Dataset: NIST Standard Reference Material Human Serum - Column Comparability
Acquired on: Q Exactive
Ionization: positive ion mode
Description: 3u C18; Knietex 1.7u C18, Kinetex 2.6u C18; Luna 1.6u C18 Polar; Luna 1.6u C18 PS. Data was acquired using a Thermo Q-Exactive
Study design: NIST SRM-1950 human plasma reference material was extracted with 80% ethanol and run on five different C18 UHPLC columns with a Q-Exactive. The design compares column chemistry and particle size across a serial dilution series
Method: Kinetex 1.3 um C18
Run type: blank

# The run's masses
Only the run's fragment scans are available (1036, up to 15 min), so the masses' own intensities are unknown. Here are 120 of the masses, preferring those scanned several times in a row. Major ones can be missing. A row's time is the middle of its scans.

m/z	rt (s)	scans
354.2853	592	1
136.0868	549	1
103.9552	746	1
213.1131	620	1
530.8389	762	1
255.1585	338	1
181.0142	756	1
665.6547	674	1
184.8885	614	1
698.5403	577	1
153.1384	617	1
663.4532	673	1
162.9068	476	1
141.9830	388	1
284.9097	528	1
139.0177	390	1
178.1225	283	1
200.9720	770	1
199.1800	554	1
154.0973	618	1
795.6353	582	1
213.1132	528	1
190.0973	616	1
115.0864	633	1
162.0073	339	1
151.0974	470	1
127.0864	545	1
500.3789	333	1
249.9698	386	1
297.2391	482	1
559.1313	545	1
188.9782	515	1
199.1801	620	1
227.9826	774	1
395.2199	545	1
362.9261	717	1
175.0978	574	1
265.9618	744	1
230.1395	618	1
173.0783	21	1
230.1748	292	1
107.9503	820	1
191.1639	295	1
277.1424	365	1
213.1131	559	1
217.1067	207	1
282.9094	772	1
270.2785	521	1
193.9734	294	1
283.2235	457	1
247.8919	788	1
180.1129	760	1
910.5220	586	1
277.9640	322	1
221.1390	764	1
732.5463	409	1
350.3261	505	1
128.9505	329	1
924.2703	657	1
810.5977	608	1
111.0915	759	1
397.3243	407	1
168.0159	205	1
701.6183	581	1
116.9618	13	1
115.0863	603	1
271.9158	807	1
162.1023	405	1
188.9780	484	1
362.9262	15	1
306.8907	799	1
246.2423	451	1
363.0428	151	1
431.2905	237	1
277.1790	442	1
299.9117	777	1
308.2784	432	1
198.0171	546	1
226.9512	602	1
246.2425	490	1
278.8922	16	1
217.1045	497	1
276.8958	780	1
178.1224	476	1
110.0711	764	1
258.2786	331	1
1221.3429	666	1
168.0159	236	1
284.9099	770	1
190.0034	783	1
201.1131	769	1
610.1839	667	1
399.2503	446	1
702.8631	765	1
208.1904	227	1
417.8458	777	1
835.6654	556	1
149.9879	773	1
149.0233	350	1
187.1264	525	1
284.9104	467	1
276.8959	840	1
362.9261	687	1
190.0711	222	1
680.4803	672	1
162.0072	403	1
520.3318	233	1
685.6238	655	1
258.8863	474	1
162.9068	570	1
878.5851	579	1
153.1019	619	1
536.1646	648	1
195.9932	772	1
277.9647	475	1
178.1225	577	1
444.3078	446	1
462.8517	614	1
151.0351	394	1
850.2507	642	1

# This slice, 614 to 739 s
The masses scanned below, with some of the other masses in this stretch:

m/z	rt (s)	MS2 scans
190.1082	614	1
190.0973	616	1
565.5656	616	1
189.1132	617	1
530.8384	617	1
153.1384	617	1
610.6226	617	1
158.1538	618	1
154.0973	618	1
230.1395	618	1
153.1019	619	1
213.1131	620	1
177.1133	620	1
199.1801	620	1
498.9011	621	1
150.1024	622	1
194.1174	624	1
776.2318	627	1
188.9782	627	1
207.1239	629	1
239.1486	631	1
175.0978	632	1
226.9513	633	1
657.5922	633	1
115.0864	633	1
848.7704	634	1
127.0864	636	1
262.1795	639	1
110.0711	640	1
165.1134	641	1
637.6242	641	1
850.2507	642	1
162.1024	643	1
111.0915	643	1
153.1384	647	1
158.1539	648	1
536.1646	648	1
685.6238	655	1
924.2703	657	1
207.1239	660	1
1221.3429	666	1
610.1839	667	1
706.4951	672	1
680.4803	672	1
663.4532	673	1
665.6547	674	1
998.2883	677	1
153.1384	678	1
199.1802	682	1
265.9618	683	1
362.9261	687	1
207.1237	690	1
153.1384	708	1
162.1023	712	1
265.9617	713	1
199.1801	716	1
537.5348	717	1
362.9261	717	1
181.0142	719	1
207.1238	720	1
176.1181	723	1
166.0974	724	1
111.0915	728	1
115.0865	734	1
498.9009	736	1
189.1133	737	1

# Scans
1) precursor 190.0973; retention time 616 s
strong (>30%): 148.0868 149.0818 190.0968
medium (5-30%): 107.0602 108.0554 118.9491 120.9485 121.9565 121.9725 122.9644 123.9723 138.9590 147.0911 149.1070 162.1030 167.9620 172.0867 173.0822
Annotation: Likely formula C10H11N3O ([M+H]+, ion C10H12N3O+).

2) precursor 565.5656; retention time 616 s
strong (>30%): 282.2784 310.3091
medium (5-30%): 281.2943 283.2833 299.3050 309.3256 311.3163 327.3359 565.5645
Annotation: [M+H]+ of C36H72N2O2; probably N-[2-(hexadecanoylamino)ethyl]octadecanamide, CCCCCCCCCCCCCCCCCC(=O)NCCNC(=O)CCCCCCCCCCCCCCC or a near isomer. Confidence 0.73. Likely class: Fatty Acyls.
Annotated peaks:
m/z 281.2943 C18H37N2+
m/z 282.2784 C18H36NO+
m/z 299.3050 C18H39N2O+
m/z 309.3256 C20H41N2+
m/z 310.3091 C20H40NO+
m/z 327.3359 C20H43N2O+
m/z 565.5645 C36H73N2O2+ precursor

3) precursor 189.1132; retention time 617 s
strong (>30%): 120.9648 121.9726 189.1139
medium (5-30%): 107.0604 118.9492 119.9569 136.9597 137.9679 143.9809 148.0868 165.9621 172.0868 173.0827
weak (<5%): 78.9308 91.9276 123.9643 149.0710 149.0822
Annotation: Likely inorganic or metal-containing ion. Confidence 0.80.

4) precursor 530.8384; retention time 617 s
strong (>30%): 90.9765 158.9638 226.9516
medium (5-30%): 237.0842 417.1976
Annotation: Probably not a sample metabolite as such: salt cluster ion, C5H9O12Cl2Na7K+. Confidence 0.85.

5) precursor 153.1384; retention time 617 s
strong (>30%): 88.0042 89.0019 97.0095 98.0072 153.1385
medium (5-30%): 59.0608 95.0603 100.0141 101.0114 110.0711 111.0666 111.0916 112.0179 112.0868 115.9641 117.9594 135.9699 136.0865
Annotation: Best ion formula, uncertain: C9H17N2+. This spectrum alone may not be enough to confirm it. Some main peaks are unassigned, so the spectrum may be mixed.

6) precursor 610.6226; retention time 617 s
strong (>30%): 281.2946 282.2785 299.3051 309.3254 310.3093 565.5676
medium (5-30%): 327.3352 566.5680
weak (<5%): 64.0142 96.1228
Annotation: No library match. Formula candidates: C38H80N3O2+, score 0.68. Top candidate: [M+H]+ of C38H79N3O2. Assuming C38H80N3O2+: peaks explained: 565.5676 C36H73N2O2+, 327.3352 C20H43N2O+, 310.3093 C20H40NO+, 309.3254 C20H41N2+, 299.3051 C18H39N2O+, 282.2785 C18H36NO+, 281.2946 C18H37N2+. Mass differences fit C2H7N to 565.5676.

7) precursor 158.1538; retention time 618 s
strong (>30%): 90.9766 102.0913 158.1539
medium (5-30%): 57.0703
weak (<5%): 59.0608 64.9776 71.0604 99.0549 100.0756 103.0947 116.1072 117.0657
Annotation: Likely formula C9H19NO ([M+H]+, ion C9H20NO+). Confidence 0.77.
Annotated peaks:
m/z 57.0703 C4H9+
m/z 102.0913 C5H12NO+
m/z 158.1539 C9H20NO+ precursor

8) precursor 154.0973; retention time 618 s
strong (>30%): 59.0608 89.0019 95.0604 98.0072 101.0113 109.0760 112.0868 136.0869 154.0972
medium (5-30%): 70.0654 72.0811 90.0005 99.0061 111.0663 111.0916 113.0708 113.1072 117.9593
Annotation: Likely formula C7H11N3O ([M+H]+, ion C7H12N3O+). Confidence 0.93.
Candidates for C7H11N3O [M+H]+, with the chance of each:
0.34 N-Acetylhistamine, CC(=O)NCCc1c[nH]cn1
0.66 none of these
Annotated peaks:
m/z 59.0608 C2H7N2+
m/z 70.0654 C4H8N+
m/z 72.0811 C4H10N+
m/z 95.0604 C5H7N2+
m/z 109.0760 C6H9N2+
m/z 111.0916 C6H11N2+
m/z 112.0868 C5H10N3+
m/z 113.0708 C5H9N2O+
m/z 136.0869 C7H10N3+
m/z 154.0972 C7H12N3O+ precursor

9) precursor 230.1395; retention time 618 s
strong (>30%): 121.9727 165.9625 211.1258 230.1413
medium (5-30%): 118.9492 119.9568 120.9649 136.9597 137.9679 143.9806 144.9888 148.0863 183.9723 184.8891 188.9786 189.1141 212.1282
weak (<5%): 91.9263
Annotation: Best ion formula, uncertain: C12H16N5+. Another ion of the same compound would help confirm this. Some main peaks are unassigned, so the spectrum may be mixed.

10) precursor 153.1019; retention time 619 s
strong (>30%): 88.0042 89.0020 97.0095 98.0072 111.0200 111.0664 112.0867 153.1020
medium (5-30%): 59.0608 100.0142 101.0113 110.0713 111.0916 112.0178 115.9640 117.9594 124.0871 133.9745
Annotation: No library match. No confident formula. Mass differences fit C2H2O to 111.0916.

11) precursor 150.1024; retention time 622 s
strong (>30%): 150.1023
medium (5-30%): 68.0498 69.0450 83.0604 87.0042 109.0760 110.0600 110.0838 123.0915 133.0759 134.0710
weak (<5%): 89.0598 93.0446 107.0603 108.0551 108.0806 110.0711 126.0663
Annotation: Composition C8H12N3+; not identified further. Confidence 1.00.
Annotated peaks:
m/z 68.0498 C4H6N+
m/z 69.0450 C3H5N2+
m/z 83.0604 C4H7N2+
m/z 93.0446 C5H5N2+
m/z 107.0603 C6H7N2+
m/z 108.0551 C5H6N3+
m/z 108.0806 C7H10N+
m/z 109.0760 C6H9N2+
m/z 110.0711 C5H8N3+
m/z 123.0915 C7H11N2+
m/z 133.0759 C8H9N2+
m/z 134.0710 C7H8N3+
m/z 150.1023 C8H12N3+ precursor

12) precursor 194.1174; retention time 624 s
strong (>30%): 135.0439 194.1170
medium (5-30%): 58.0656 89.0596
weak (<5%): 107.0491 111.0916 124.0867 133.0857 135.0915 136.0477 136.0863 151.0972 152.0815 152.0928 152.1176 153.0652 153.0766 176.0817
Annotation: Composition C11H16NO2+; not identified further. Confidence 1.00.
Candidates for C11H16NO2 [M]+, with the chance of each:
0.34 (4-carboxyphenyl)methyl-trimethylazanium, C[N+](C)(C)Cc1ccc(C(=O)O)cc1
0.66 none of these
Annotated peaks:
m/z 58.0656 C3H8N+
m/z 135.0439 C8H7O2+
m/z 194.1170 C11H16NO2+ precursor

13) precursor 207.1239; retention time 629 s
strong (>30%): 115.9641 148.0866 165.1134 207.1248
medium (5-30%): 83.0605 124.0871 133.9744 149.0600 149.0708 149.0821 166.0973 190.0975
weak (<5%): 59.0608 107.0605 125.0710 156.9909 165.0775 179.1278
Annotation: Composition C10H15N4O+; not identified further. Confidence 0.95.
Annotated peaks:
m/z 83.0605 C4H7N2+
m/z 124.0871 C6H10N3+
m/z 125.0710 C6H9N2O+
m/z 148.0866 C8H10N3+
m/z 149.0708 C8H9N2O+
m/z 149.0821 C7H9N4+
m/z 165.1134 C8H13N4+
m/z 166.0973 C8H12N3O+
m/z 190.0975 C10H12N3O+
m/z 207.1248 C10H15N4O+ precursor

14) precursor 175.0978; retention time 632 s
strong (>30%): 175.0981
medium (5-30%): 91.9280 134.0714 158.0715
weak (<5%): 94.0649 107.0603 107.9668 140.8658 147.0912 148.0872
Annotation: Composition C9H11N4+; not identified further. Confidence 1.00.
Annotated peaks:
m/z 94.0649 C6H8N+
m/z 107.0603 C6H7N2+
m/z 134.0714 C7H8N3+
m/z 148.0872 C8H10N3+
m/z 158.0715 C9H8N3+
m/z 175.0981 C9H11N4+ precursor

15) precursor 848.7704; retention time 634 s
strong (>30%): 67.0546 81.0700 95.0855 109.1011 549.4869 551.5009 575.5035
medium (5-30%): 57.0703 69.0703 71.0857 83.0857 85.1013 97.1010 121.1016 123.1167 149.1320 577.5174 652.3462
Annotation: triacylglycerol; TG 50:2; C53H98O6; [M+NH4]+.
Annotated peaks:
m/z 57.0703 C4H9+
m/z 67.0546 C5H7+
m/z 69.0703 C5H9+
m/z 71.0857 C5H11+
m/z 81.0700 C6H9+
m/z 83.0857 C6H11+
m/z 85.1013 C6H13+
m/z 95.0855 C7H11+
m/z 97.1010 C7H13+
m/z 109.1011 C8H13+
m/z 121.1016 C9H13+
m/z 123.1167 C9H15+
m/z 149.1320 C11H17+
m/z 549.4869 C35H65O4+
m/z 551.5009 C35H67O4+
m/z 575.5035 C37H67O4+
m/z 577.5174 C37H69O4+

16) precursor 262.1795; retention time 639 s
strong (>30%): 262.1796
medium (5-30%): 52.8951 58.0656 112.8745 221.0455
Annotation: Composition C16H24NO2+; not identified further. Confidence 0.94.
Annotated peaks:
m/z 58.0656 C3H8N+
m/z 262.1796 C16H24NO2+ precursor

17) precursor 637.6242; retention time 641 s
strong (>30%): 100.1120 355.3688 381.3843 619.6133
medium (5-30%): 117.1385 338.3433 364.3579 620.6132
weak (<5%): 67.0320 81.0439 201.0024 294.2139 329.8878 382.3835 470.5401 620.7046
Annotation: Likely formula C40H80N2O3 ([M+H]+, ion C40H81N2O3+). Confidence 0.97.
Annotated peaks:
m/z 100.1120 C6H14N+
m/z 117.1385 C6H17N2+
m/z 338.3433 C22H44NO+
m/z 355.3688 C22H47N2O+
m/z 364.3579 C24H46NO+
m/z 381.3843 C24H49N2O+
m/z 619.6133 C40H79N2O2+

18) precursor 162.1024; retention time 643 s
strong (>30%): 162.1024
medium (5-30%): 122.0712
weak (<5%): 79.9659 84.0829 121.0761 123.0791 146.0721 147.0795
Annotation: Composition C9H12N3+; not identified further. Confidence 0.98.
Annotated peaks:
m/z 121.0761 C7H9N2+
m/z 122.0712 C6H8N3+
m/z 123.0791 C6H9N3+•
m/z 146.0721 C8H8N3+
m/z 147.0795 C8H9N3+•
m/z 162.1024 C9H12N3+ precursor

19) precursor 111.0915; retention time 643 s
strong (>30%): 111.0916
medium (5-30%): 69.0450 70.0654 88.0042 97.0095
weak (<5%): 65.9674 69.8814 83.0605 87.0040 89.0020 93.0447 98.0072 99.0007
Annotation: Composition C6H11N2+; not identified further. Confidence 1.00.
Annotated peaks:
m/z 69.0450 C3H5N2+
m/z 70.0654 C4H8N+
m/z 83.0605 C4H7N2+
m/z 111.0916 C6H11N2+ precursor

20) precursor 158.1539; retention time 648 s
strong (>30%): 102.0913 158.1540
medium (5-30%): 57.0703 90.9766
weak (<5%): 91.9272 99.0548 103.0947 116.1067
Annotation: Likely formula C9H19NO ([M+H]+, ion C9H20NO+). Confidence 0.99.
Candidates for C9H19NO [M+H]+, with the chance of each:
0.04 3-methyl-N-(2-methylpropyl)butanamide, CC(C)CNC(=O)CC(C)C
0.04 N,N-dibutylformamide, CCCCN(C=O)CCCC
0.04 N-(2-methylpropyl)pentanamide, CCCCC(=O)NCC(C)C
0.88 none of these
Annotated peaks:
m/z 57.0703 C4H9+
m/z 102.0913 C5H12NO+
m/z 158.1540 C9H20NO+ precursor

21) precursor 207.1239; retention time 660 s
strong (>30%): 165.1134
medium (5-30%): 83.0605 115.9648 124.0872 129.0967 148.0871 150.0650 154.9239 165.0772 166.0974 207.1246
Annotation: Composition C10H15N4O+; not identified further. Confidence 0.95.
Annotated peaks:
m/z 83.0605 C4H7N2+
m/z 124.0872 C6H10N3+
m/z 148.0871 C8H10N3+
m/z 165.0772 C7H9N4O+
m/z 165.1134 C8H13N4+
m/z 166.0974 C8H12N3O+
m/z 207.1246 C10H15N4O+ precursor

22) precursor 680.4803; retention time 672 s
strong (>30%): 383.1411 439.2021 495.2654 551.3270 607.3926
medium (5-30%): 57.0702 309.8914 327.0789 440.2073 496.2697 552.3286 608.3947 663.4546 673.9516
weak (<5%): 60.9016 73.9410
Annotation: Likely Tris(2,4-di-tert-butylphenyl)phosphate, CC(C)(C)c1ccc(OP(=O)(Oc2ccc(C(C)(C)C)cc2C(C)(C)C)Oc2ccc(C(C)(C)C)cc2C(C)(C)C)c(C(C)(C)C)c1 (C42H63O4P, [M+NH4]+). Confidence 0.86. Likely class: Organic phosphoric acids and derivatives.
Candidates for C42H63O4P [M+NH4]+, with the chance of each:
0.86 Tris(2,4-di-tert-butylphenyl)phosphate, CC(C)(C)c1ccc(OP(=O)(Oc2ccc(C(C)(C)C)cc2C(C)(C)C)Oc2ccc(C(C)(C)C)cc2C(C)(C)C)c(C(C)(C)C)c1
0.14 none of these
Annotated peaks:
m/z 57.0702 C4H9+ from *C(C)(C)C
m/z 383.1411 C22H24O4P+
m/z 439.2021 C26H32O4P+
m/z 495.2654 C30H40O4P+
m/z 551.3270 C34H48O4P+
m/z 607.3926 C38H56O4P+
m/z 663.4546 C42H64O4P+

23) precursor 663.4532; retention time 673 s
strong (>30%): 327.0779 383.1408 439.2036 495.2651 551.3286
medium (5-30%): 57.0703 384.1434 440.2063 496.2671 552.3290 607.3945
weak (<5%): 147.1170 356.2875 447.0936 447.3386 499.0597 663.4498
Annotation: Elutes with scan 22, and together they fit one molecule, C42H63O4P, as [M+NH4]+ there and [M+H]+ here. Formula C42H63O4P, ion [M+H]+. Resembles Tris(2,4-di-tert-butylphenyl)phosphate (CC(C)(C)c1ccc(OP(=O)(Oc2ccc(C(C)(C)C)cc2C(C)(C)C)Oc2ccc(C(C)(C)C)cc2C(C)(C)C)c(C(C)(C)C)c1) but not peak for peak; possibly an isomer. Compound class: Organic phosphoric acids and derivatives.
Annotated peaks:
m/z 327.0779 C18H16O4P+
m/z 383.1408 C22H24O4P+
m/z 439.2036 C26H32O4P+
m/z 495.2651 C30H40O4P+
m/z 551.3286 C34H48O4P+
m/z 607.3945 C38H56O4P+
m/z 663.4498 C42H64O4P+ precursor

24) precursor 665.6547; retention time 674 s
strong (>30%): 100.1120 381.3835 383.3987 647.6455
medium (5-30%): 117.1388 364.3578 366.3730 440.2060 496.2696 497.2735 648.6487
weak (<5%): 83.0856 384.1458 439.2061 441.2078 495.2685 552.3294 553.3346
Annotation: Likely formula C42H84N2O3 ([M+H]+, ion C42H85N2O3+). Confidence 0.96. Likely class: Fatty Acyls.
Candidates for C42H84N2O3 [M+H]+, with the chance of each:
0.12 CCCCCCCCCCCCCCCCCC(=O)NCCCCCCNC(=O)CCCCCCCCCCC(O)CCCCCC (in silico)
0.04 CCCCCCCCCCCCCCCCCC(=O)NCCCCCCNC(=O)CC(O)CCCCCCCCCCCCCCC (in silico)
0.84 none of these
Annotated peaks:
m/z 83.0856 C6H11+
m/z 100.1120 C6H14N+
m/z 117.1388 C6H17N2+
m/z 364.3578 C24H46NO+
m/z 366.3730 C24H48NO+
m/z 381.3835 C24H49N2O+
m/z 383.3987 C24H51N2O+
m/z 647.6455 C42H83N2O2+

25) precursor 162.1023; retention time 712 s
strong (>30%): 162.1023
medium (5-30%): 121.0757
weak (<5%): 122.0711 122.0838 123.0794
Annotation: Composition C9H12N3+; not identified further. Confidence 0.99.
Annotated peaks:
m/z 121.0757 C7H9N2+
m/z 122.0711 C6H8N3+
m/z 122.0838 C7H10N2+•
m/z 123.0794 C6H9N3+•
m/z 162.1023 C9H12N3+ precursor

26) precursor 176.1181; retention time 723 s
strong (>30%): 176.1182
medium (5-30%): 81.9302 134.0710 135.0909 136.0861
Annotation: Composition C10H14N3+; not identified further. Confidence 0.98.
Annotated peaks:
m/z 134.0710 C7H8N3+
m/z 135.0909 C8H11N2+
m/z 136.0861 C7H10N3+
m/z 176.1182 C10H14N3+ precursor

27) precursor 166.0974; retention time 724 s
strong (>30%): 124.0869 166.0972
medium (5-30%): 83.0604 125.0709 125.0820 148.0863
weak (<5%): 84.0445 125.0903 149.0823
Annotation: Likely formula C8H11N3O ([M+H]+, ion C8H12N3O+). Confidence 0.90.
Candidates for C8H11N3O [M+H]+, with the chance of each:
0.09 N-(2,5-dimethylpyrimidin-4-yl)acetamide, CC(=O)Nc1nc(C)ncc1C (in silico)
0.04 CC(=O)Nc1cnc(C)nc1C (in silico)
0.04 CC(=O)Nc1nc(C)cnc1C (in silico)
0.83 none of these
Annotated peaks:
m/z 83.0604 C4H7N2+
m/z 84.0445 C4H6NO+
m/z 124.0869 C6H10N3+
m/z 125.0709 C6H9N2O+
m/z 148.0863 C8H10N3+
m/z 166.0972 C8H12N3O+ precursor

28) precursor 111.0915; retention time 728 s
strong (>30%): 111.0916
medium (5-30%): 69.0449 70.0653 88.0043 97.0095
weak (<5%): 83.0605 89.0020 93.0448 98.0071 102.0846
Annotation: Composition C6H11N2+; not identified further. Confidence 1.00.
Annotated peaks:
m/z 69.0449 C3H5N2+
m/z 70.0653 C4H8N+
m/z 83.0605 C4H7N2+
m/z 111.0916 C6H11N2+ precursor

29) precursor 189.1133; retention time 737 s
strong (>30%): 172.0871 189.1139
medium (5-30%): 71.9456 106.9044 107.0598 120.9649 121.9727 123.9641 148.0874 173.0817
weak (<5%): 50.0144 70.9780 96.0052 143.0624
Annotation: Composition C10H13N4+; not identified further. Confidence 0.90.
Annotated peaks:
m/z 50.0144 C4H2+•
m/z 107.0598 C6H7N2+
m/z 148.0874 C8H10N3+
m/z 172.0871 C10H10N3+
m/z 173.0817 C9H9N4+
m/z 189.1139 C10H13N4+ precursor

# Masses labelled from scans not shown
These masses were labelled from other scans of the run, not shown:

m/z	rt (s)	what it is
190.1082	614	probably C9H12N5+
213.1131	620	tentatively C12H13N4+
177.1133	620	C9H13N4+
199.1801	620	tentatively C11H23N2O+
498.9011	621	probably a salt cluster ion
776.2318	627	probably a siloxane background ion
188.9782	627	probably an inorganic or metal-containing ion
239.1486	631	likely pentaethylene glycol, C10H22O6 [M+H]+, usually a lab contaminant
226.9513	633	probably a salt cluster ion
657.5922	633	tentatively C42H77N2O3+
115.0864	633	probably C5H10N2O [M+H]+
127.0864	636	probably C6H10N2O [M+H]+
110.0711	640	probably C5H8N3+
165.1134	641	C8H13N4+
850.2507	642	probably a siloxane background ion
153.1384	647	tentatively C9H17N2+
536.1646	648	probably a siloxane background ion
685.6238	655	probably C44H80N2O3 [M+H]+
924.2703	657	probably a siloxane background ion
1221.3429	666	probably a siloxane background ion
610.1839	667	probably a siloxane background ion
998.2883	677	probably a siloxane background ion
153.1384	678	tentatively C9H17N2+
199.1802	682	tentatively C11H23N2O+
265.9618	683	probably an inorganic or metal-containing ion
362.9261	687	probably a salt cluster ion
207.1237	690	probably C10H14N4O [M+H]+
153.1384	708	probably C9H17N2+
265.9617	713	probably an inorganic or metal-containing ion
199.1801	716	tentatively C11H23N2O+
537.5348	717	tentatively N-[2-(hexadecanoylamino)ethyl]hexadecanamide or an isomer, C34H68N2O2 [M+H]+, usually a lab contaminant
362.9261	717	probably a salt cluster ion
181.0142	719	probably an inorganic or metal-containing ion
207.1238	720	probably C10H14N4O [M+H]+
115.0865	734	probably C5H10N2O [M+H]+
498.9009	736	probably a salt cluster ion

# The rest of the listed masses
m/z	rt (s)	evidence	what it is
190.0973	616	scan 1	probably C10H11N3O [M+H]+
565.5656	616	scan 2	likely N-[2-(hexadecanoylamino)ethyl]octadecanamide or an isomer, C36H72N2O2 [M+H]+, usually a lab contaminant
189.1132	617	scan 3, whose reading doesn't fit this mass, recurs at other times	not assigned (perhaps background, or a peak's tail)
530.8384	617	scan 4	probably a salt cluster ion
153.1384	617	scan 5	tentatively C9H17N2+ (the spectrum may be mixed)
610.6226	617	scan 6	not assigned
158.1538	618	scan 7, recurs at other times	probably C9H19NO [M+H]+ (perhaps background, or a peak's tail)
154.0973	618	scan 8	probably C7H11N3O [M+H]+
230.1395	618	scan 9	tentatively C12H16N5+ (the spectrum may be mixed)
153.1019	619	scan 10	not assigned
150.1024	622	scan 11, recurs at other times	C8H12N3+ (perhaps background, or a peak's tail)
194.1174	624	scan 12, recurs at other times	C11H16NO2+ (perhaps background, or a peak's tail)
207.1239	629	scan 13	C10H15N4O+
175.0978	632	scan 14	C9H11N4+
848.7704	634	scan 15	TG 50:2, C53H98O6 [M+NH4]+
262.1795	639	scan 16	C16H24NO2+
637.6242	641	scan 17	probably C40H80N2O3 [M+H]+
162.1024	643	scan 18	C9H12N3+
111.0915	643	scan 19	C6H11N2+
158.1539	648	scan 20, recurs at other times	probably C9H19NO [M+H]+ (perhaps background, or a peak's tail)
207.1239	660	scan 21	C10H15N4O+
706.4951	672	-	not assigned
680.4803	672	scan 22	likely Tris(2,4-di-tert-butylphenyl)phosphate, C42H63O4P [M+NH4]+, usually a lab contaminant
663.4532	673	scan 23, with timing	probably [M+H]+ of the molecule that gives 680.4803 (likely Tris(2,4-di-tert-butylphenyl)phosphate), usually a lab contaminant
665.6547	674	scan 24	probably C42H84N2O3 [M+H]+
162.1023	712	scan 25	C9H12N3+
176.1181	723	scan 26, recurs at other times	C10H14N3+ (perhaps background, or a peak's tail)
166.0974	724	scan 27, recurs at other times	probably C8H11N3O [M+H]+ (perhaps background, or a peak's tail)
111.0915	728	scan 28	C6H11N2+
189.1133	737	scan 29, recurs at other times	C10H13N4+ (perhaps background, or a peak's tail)

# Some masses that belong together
- At 672 s, 2 masses probably come from one molecule, likely Tris(2,4-di-tert-butylphenyl)phosphate (C42H63O4P), usually a lab contaminant: 680.4803 [M+NH4]+ and 663.4532 [M+H]+.